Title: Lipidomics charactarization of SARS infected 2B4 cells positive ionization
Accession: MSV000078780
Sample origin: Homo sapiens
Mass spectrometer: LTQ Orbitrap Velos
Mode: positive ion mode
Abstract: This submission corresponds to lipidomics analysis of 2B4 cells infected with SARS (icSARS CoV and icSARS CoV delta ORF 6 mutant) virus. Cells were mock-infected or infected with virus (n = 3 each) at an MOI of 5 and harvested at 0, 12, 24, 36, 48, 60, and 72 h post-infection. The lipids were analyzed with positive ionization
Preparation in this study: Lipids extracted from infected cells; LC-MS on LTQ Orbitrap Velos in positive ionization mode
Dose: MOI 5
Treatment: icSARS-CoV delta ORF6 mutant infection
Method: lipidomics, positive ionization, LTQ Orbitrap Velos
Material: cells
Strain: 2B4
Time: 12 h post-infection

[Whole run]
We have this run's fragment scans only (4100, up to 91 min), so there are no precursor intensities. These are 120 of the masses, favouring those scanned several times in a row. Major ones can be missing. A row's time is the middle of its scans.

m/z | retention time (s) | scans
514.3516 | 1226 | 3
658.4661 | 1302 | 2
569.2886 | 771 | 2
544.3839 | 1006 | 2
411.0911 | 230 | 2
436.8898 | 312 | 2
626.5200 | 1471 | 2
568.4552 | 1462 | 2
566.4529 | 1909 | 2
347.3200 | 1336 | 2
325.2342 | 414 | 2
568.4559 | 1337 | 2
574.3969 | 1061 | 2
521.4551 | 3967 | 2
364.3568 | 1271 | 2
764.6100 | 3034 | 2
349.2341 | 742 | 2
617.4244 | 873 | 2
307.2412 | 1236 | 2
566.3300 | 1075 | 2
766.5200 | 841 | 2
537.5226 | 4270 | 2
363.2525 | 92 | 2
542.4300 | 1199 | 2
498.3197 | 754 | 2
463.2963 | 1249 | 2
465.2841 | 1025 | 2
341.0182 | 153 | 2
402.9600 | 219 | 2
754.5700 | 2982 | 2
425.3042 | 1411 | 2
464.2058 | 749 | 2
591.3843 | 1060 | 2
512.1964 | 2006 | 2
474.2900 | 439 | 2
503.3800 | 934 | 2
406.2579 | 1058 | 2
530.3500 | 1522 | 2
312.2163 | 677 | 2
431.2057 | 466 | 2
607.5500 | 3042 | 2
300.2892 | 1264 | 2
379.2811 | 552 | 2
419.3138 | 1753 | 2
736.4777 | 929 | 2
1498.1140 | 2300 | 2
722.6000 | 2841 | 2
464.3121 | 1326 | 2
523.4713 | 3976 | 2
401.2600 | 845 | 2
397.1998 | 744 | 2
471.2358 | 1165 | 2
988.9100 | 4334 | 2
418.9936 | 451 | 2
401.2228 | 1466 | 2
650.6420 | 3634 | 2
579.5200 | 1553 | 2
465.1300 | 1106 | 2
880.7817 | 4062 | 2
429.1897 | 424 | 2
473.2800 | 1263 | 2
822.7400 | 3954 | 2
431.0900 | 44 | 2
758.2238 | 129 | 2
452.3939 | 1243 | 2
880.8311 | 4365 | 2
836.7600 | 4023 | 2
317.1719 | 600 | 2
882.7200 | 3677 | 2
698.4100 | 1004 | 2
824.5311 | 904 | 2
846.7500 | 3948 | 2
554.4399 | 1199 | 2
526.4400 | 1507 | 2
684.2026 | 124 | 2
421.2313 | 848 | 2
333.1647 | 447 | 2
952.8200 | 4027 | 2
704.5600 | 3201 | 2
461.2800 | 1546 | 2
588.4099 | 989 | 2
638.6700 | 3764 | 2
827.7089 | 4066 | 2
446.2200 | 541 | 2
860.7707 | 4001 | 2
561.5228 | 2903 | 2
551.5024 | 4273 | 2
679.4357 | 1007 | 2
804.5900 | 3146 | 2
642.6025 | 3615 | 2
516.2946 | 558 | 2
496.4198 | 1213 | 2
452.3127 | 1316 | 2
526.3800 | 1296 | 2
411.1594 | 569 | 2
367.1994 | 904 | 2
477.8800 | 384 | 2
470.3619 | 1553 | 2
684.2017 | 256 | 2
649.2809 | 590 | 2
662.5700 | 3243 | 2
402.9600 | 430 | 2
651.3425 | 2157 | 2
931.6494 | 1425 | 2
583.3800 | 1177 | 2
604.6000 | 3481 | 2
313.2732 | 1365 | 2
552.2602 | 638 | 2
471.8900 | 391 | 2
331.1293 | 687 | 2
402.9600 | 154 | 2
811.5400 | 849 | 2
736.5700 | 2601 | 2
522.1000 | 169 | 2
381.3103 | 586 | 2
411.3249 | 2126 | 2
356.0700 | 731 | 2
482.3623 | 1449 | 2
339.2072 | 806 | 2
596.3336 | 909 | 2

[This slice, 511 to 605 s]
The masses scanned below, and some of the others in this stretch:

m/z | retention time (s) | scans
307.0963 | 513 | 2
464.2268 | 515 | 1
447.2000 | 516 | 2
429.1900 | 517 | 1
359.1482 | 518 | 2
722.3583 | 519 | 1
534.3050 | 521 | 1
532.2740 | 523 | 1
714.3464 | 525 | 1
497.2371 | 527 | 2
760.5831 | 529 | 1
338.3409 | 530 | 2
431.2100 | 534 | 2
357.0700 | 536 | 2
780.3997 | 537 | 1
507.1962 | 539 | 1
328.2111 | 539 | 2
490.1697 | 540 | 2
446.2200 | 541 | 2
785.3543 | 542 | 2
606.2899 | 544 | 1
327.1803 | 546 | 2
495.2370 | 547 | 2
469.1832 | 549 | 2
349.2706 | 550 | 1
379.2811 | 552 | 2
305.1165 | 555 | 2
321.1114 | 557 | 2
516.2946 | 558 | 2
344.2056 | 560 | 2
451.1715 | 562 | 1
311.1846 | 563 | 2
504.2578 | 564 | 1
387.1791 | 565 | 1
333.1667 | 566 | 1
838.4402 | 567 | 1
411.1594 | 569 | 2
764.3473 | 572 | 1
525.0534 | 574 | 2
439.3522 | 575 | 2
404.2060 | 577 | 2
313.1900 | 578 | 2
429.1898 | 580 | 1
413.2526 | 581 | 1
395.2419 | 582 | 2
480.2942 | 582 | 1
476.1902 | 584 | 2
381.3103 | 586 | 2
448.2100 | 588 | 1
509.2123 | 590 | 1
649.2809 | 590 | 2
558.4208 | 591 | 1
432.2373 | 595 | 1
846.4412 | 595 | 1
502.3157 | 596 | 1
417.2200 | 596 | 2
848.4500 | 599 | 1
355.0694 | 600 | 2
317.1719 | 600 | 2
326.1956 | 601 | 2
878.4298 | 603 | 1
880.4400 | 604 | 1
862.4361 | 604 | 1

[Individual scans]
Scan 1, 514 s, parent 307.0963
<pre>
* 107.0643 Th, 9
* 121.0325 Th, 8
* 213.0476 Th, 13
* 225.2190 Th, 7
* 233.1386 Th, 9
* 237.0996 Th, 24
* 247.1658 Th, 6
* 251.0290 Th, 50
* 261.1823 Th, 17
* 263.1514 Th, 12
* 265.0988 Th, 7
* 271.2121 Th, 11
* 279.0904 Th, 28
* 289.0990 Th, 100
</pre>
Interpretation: Composition C19H15O4+; not identified further. A better scan would help confirm this. Much of the strong signal is not assigned to this ion.

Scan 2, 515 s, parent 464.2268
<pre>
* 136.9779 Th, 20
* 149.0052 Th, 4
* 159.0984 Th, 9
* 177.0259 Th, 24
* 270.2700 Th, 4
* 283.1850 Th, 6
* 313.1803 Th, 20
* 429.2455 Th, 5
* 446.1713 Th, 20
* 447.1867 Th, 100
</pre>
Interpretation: Tentative composition C24H34NO8+.

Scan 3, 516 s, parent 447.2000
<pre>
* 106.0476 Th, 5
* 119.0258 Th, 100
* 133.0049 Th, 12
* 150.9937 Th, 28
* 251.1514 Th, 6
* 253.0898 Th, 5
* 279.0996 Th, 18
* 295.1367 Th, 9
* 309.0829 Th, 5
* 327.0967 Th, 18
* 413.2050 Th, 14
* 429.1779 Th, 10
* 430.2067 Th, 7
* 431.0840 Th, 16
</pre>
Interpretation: Composition C24H31O8+; not identified further. A better scan would help confirm this. Much of the strong signal is not assigned to this ion.

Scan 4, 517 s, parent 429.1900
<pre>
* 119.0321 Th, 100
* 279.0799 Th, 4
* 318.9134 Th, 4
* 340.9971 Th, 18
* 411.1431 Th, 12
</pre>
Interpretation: Composition C24H29O7+; not identified further. Another ion of the same compound would help confirm this. Much of the strong signal is not assigned to this ion.

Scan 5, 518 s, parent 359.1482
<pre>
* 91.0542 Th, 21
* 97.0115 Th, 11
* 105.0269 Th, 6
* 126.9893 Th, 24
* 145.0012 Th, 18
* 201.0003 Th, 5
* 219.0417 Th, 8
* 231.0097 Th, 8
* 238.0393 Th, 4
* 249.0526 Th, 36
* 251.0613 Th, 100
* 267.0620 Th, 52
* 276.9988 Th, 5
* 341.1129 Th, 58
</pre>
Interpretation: Composition C20H23O6+; not identified further. A better scan would help confirm this. Much of the strong signal is not assigned to this ion.

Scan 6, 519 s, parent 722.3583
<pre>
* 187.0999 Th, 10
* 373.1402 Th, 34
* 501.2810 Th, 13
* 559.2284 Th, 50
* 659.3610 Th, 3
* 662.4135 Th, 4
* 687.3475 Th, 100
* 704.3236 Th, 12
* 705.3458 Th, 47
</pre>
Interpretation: Tentative composition C33H56NO16+. A better scan would help confirm this.
Assigned peaks: 559.2284 = C25H37NO13+• | 687.3475 = C33H53NO14+• | 704.3236 = C33H52O16+•

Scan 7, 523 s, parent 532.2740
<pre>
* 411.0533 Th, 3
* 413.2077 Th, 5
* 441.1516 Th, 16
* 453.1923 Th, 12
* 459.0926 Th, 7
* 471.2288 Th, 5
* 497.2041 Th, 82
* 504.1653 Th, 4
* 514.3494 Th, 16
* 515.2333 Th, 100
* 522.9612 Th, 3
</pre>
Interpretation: Tentative composition C25H42NO11+. Another ion of the same compound would help confirm this. Much of the strong signal is not assigned to this ion.

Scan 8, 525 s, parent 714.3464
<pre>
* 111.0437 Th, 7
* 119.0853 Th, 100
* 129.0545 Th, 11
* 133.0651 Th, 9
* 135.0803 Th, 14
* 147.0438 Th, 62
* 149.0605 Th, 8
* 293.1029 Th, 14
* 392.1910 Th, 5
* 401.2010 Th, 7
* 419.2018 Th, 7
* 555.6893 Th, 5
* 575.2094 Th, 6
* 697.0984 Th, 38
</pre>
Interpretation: Small ions: 135.0803 C9H11O+, 129.0545 C6H9O3+, 119.0853 C9H11+.

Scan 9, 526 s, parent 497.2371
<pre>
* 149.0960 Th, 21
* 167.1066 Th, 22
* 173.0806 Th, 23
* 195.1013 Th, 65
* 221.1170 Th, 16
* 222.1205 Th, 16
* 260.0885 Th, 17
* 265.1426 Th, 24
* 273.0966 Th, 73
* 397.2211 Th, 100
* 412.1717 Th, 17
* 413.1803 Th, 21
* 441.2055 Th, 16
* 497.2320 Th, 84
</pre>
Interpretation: Formula candidates: C25H37O10+, score 0.72. The first would be C25H36O10 as [M+H]+. If C25H37O10+: assigned ions: 413.1803 C20H29O9+, 397.2211 C21H33O7+, 273.0966 C12H17O7+, 265.1426 C15H21O4+, 221.1170 C13H17O3+, 195.1013 C11H15O3+, 173.0806 C8H13O4+, 167.1066 C10H15O2+, 149.0960 C10H13O+.

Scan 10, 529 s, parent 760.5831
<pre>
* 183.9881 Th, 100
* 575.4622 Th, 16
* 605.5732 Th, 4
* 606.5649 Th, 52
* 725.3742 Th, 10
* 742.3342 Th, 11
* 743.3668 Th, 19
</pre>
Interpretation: Composition C42H83NO8P+; not identified further. A better scan would help confirm this.

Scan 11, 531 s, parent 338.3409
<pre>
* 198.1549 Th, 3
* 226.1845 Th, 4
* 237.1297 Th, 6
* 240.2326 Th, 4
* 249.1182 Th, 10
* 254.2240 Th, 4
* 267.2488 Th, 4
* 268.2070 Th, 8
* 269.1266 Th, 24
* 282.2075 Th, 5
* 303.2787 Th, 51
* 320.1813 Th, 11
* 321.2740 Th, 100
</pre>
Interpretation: Composition C22H44NO+; not identified further. A better scan would help confirm this. Much of the strong signal is not assigned to this ion.

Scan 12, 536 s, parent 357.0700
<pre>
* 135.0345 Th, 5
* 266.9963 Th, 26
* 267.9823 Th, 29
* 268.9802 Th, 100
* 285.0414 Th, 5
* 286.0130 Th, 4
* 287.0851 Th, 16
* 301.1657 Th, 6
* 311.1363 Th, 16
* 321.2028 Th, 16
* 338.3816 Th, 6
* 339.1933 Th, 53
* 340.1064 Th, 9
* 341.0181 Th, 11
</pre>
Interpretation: Tentative composition C29H9+. Possibly formed in the source. Much of the strong signal is not assigned to this ion.

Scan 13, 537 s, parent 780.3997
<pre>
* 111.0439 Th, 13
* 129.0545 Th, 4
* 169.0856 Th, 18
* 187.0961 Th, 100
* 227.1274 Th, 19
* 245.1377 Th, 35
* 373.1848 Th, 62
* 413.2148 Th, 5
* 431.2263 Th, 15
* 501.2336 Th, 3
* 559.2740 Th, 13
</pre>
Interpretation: C36H62NO17+; most likely C36H58O17 as [M+NH4]+. No structure assigned.
Assigned peaks: 111.0439 = C6H7O2+ | 169.0856 = C9H13O3+ | 187.0961 = C9H15O4+ | 227.1274 = C12H19O4+ | 245.1377 = C12H21O5+ | 373.1848 = C18H29O8+ | 413.2148 = C21H33O8+ | 431.2263 = C21H35O9+ | 559.2740 = C27H43O12+

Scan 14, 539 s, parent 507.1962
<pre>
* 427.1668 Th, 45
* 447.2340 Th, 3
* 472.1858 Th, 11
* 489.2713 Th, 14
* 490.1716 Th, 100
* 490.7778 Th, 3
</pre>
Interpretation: Mass differences fit NH3 to 490.1716. Formula candidates: C25H35N2O5S2+, score 0.31.

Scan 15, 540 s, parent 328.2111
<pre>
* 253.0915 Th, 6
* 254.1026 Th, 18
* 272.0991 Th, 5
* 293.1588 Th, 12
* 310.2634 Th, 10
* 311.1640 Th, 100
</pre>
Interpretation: Tentative composition C17H30NO5+. A better scan would help confirm this. Much of the strong signal is not assigned to this ion.

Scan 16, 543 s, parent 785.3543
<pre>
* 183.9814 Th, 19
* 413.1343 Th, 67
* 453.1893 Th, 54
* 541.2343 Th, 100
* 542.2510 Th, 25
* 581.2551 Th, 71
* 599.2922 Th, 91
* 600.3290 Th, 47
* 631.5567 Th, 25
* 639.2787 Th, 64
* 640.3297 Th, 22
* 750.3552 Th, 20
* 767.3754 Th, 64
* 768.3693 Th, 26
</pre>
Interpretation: C36H58NaO17+; most likely C36H58O17 as [M+Na]+. No structure assigned. A better scan would help confirm this.
Assigned peaks: 541.2343 = C19H41O17+ | 581.2551 = C27H42NaO12+ | 599.2922 = C26H47O15+

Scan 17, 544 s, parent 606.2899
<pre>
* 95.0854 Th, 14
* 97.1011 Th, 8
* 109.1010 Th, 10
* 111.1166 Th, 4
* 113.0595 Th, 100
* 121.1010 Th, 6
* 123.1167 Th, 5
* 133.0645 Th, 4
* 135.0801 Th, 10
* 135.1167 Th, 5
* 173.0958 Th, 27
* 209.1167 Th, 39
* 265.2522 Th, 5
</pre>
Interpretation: C31H44NO11+; most likely C31H40O11 as [M+NH4]+. No structure assigned.
Assigned peaks: 95.0854 = C7H11+ | 97.1011 = C7H13+ | 109.1010 = C8H13+ | 113.0595 = C6H9O2+ | 121.1010 = C9H13+ | 123.1167 = C9H15+ | 133.0645 = C9H9O+ | 135.0801 = C9H11O+ | 135.1167 = C10H15+ | 173.0958 = C12H13O+ | 209.1167 = C12H17O3+ | 265.2522 = C18H33O+

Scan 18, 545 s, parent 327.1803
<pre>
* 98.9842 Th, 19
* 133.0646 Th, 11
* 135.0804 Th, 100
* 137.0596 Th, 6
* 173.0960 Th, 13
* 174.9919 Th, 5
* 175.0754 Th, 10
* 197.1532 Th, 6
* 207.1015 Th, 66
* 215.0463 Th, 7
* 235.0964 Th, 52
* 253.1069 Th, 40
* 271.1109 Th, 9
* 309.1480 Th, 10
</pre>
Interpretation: Tentative composition C17H27O6+. A better scan would help confirm this.
Assigned peaks: 133.0646 = C9H9O+ | 135.0804 = C9H11O+ | 137.0596 = C8H9O2+ | 173.0960 = C12H13O+ | 175.0754 = C11H11O2+ | 197.1532 = C12H21O2+ | 207.1015 = C12H15O3+ | 253.1069 = C13H17O5+ (loss of C4H10O)

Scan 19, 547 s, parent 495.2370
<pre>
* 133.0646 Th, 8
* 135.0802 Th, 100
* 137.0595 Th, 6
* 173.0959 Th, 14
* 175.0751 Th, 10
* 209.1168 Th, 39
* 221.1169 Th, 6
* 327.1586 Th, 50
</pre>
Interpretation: Composition C29H35O7+; not identified further.
Assigned peaks: 133.0646 = C9H9O+ | 135.0802 = C9H11O+ | 137.0595 = C8H9O2+ | 173.0959 = C12H13O+ | 175.0751 = C11H11O2+ | 209.1168 = C12H17O3+ | 221.1169 = C13H17O3+ | 327.1586 = C20H23O4+

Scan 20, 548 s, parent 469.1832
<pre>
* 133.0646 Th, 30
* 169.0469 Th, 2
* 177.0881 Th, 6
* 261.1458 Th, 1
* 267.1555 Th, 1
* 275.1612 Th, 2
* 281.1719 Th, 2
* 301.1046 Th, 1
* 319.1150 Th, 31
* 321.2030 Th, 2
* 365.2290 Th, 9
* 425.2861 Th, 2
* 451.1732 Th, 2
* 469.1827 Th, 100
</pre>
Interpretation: Tentative composition C24H30NaO8+. A better scan would help confirm this.
Assigned peaks: 133.0646 = C9H9O+ | 169.0469 = C6H10NaO4+ | 177.0881 = C9H14NaO2+ | 261.1458 = C14H22NaO3+ | 267.1555 = C13H24NaO4+ | 275.1612 = C15H24NaO3+ | 301.1046 = C15H18NaO5+ | 319.1150 = C15H20NaO6+ | 451.1732 = C24H28NaO7+ (loss of H2O) | 469.1827 = precursor

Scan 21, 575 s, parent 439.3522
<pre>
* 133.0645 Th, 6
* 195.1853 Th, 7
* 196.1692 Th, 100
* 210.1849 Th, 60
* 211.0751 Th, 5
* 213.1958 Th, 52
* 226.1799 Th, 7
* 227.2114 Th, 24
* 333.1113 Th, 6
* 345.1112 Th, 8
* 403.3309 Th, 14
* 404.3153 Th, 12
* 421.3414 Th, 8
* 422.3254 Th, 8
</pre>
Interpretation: Composition C25H47N2O4+; not identified further.
Assigned peaks: 133.0645 = C9H9O+ | 195.1853 = C12H23N2+ | 196.1692 = C12H22NO+ | 210.1849 = C13H24NO+ | 213.1958 = C12H25N2O+ | 226.1799 = C13H24NO2+ | 227.2114 = C13H27N2O+ | 403.3309 = C25H43N2O2+ (loss of 2 H2O) | 404.3153 = C25H42NO3+ (loss of H2O + NH3) | 421.3414 = C25H45N2O3+ (loss of H2O) | 422.3254 = C25H44NO4+ (loss of NH3)

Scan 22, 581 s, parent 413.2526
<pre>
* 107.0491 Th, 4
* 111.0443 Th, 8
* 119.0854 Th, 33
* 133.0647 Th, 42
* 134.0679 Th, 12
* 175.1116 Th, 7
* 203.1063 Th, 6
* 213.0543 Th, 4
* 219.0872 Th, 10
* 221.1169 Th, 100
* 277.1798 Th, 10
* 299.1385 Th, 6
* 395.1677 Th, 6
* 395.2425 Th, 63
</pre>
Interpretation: C22H37O7+; most likely C22H36O7 as [M+H]+. No structure assigned.
Assigned peaks: 107.0491 = C7H7O+ | 111.0443 = C6H7O2+ | 119.0854 = C9H11+ | 133.0647 = C9H9O+ | 175.1116 = C12H15O+ | 203.1063 = C13H15O2+ | 213.0543 = C13H9O3+ | 219.0872 = C9H15O6+ | 221.1169 = C13H17O3+ | 277.1798 = C17H25O3+ | 395.2425 = C22H35O6+ (loss of H2O)

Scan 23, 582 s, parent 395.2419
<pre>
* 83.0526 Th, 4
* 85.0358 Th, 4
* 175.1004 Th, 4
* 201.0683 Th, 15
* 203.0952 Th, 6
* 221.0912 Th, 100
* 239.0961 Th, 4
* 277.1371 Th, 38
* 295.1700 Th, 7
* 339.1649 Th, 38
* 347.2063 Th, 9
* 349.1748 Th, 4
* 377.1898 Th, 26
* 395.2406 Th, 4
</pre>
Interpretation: Elutes with scan 22, and together they fit one molecule, C22H36O7, as [M+H]+ there and [M+H-H2O]+ here. So this ion is probably C22H35O6+.

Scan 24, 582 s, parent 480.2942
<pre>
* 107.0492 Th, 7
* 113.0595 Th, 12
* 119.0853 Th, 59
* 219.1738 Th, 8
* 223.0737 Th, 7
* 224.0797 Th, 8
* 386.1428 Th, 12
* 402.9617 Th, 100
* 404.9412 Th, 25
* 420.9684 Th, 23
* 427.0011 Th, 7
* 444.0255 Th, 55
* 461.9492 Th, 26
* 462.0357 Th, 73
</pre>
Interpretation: Small ions: 119.0853 C9H11+, 107.0492 C7H7O+.

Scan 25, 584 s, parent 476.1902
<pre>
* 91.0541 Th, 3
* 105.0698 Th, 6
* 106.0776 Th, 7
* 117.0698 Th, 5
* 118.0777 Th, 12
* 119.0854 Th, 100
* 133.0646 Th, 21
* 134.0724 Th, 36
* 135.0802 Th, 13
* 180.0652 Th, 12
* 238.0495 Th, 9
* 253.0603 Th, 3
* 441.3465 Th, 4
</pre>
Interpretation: Tentative composition C24H30NO9+. Another ion of the same compound would help confirm this.
Assigned peaks: 105.0698 = C8H9+ | 117.0698 = C9H9+ | 118.0777 = C9H10+• | 119.0854 = C9H11+ | 133.0646 = C9H9O+ | 134.0724 = C9H10O+• | 135.0802 = C9H11O+ | 180.0652 = C9H10NO3+ | 238.0495 = C14H8NO3+

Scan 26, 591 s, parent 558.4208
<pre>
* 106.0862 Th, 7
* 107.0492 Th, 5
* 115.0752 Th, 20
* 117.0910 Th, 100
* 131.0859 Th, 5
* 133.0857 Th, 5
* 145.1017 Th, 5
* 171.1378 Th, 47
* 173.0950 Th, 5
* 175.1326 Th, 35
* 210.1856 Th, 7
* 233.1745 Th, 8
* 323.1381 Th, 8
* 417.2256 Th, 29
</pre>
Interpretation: Small ions: 117.0910 C6H13O2+, 107.0492 C7H7O+, 106.0862 C4H12NO2+.

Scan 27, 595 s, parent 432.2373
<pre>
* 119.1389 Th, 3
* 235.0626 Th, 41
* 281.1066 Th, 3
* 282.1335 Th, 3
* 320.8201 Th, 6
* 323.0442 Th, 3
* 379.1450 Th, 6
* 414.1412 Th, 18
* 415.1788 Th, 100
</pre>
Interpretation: Tentative composition C24H34NO6+. A better scan would help confirm this. Much of the strong signal is not assigned to this ion.

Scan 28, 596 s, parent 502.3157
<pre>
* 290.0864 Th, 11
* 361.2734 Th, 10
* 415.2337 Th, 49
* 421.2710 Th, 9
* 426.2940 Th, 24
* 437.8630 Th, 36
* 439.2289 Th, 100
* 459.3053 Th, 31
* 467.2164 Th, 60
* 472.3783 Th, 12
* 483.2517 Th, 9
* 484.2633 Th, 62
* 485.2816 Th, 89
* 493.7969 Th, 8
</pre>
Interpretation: Composition C29H44NO6+; not identified further. A better scan would help confirm this. Much of the strong signal is not assigned to this ion.

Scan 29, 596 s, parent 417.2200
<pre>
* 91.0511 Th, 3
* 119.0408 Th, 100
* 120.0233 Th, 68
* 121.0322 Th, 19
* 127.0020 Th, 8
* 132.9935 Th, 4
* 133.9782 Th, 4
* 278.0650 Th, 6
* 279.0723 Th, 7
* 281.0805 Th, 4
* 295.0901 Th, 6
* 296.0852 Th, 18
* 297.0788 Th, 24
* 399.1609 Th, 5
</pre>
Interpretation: Tentative composition C23H33N2O3S+. A better scan would help confirm this.
Assigned peaks: 121.0322 = C4H9O2S+

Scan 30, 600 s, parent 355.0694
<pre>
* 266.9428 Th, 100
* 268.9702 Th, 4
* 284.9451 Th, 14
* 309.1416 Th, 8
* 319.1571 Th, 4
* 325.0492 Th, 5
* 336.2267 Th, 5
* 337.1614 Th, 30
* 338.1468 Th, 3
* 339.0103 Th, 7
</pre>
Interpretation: Likely siloxane background ion. A better scan would help confirm this.

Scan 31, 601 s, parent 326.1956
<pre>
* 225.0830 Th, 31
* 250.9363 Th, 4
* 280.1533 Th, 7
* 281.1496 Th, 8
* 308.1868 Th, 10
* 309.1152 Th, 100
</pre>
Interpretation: Composition C17H28NO5+; not identified further. A better scan would help confirm this. Much of the strong signal is not assigned to this ion.

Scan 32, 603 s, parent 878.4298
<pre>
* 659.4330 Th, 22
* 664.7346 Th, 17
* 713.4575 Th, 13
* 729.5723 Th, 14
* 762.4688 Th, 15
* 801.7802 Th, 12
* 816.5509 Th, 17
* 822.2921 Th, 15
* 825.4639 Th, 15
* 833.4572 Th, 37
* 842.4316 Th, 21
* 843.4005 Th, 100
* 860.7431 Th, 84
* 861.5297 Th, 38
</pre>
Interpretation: Tentative composition C48H64NO14+. Another ion of the same compound would help confirm this. Much of the strong signal is not assigned to this ion.

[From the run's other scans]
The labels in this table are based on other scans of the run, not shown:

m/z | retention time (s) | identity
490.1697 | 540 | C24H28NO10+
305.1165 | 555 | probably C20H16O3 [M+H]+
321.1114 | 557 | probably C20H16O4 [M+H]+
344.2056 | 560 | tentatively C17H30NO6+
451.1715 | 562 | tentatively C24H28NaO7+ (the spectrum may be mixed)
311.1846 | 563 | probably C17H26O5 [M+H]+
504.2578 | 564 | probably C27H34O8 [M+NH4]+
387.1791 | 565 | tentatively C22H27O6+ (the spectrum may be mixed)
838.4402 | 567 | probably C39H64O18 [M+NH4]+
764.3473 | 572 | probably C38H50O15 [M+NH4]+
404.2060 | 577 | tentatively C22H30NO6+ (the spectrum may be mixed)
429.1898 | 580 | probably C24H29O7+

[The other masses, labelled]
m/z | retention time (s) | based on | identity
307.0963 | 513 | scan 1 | probably C19H15O4+ (the spectrum may be mixed)
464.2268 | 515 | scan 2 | tentatively C24H34NO8+
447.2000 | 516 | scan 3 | probably C24H31O8+ (the spectrum may be mixed)
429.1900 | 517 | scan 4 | probably C24H29O7+ (the spectrum may be mixed)
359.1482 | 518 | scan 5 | probably C20H23O6+ (the spectrum may be mixed)
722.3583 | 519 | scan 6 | tentatively C33H56NO16+
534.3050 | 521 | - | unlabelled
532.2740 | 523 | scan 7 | tentatively C25H42NO11+ (the spectrum may be mixed)
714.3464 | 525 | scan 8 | unlabelled
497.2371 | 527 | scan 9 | unlabelled
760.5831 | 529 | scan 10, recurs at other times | probably C42H83NO8P+ (perhaps background, or a peak's tail)
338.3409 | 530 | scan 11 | probably C22H44NO+ (the spectrum may be mixed)
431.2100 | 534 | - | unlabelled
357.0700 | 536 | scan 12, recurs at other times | tentatively C29H9+ (the spectrum may be mixed) (perhaps background, or a peak's tail)
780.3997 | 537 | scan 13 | probably C36H58O17 [M+NH4]+
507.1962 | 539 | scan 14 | unlabelled
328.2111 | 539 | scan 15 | tentatively C17H30NO5+ (the spectrum may be mixed)
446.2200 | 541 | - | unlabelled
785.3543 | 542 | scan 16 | probably C36H58O17 [M+Na]+
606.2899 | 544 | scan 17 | probably C31H40O11 [M+NH4]+
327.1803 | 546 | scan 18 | tentatively C17H27O6+
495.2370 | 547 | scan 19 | C29H35O7+
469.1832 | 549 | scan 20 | tentatively C24H30NaO8+
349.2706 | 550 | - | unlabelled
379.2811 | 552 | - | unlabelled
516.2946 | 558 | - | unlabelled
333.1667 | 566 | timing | probably [M+Na]+ of the molecule that gives 311.1846 (C17H26O5)
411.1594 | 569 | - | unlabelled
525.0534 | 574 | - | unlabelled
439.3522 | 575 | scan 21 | C25H47N2O4+
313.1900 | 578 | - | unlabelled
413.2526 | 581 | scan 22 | probably C22H36O7 [M+H]+
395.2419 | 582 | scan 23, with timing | probably [M+H-H2O]+ of the molecule that gives 413.2526 (C22H36O7)
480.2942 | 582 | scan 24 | unlabelled
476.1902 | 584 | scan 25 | tentatively C24H30NO9+
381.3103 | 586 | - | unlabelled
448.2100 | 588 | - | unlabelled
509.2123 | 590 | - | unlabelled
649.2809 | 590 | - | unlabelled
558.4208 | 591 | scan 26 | unlabelled
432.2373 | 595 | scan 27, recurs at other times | tentatively C24H34NO6+ (the spectrum may be mixed) (perhaps background, or a peak's tail)
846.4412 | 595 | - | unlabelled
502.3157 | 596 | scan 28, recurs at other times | probably C29H44NO6+ (the spectrum may be mixed) (perhaps background, or a peak's tail)
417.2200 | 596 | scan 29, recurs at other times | tentatively C23H33N2O3S+ (perhaps background, or a peak's tail)
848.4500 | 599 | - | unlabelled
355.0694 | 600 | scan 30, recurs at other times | probably a siloxane background ion (perhaps background, or a peak's tail)
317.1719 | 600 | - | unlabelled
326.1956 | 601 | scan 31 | probably C17H28NO5+ (the spectrum may be mixed)
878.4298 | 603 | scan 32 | tentatively C48H64NO14+ (the spectrum may be mixed)
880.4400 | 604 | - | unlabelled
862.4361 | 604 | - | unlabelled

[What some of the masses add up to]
- At 563 s, 2 masses probably come from one molecule, C17H26O5: 311.1846 [M+H]+ and 333.1667 [M+Na]+.
- At 581 s, 2 masses probably come from one molecule, C22H36O7: 413.2526 [M+H]+ and 395.2419 [M+H-H2O]+.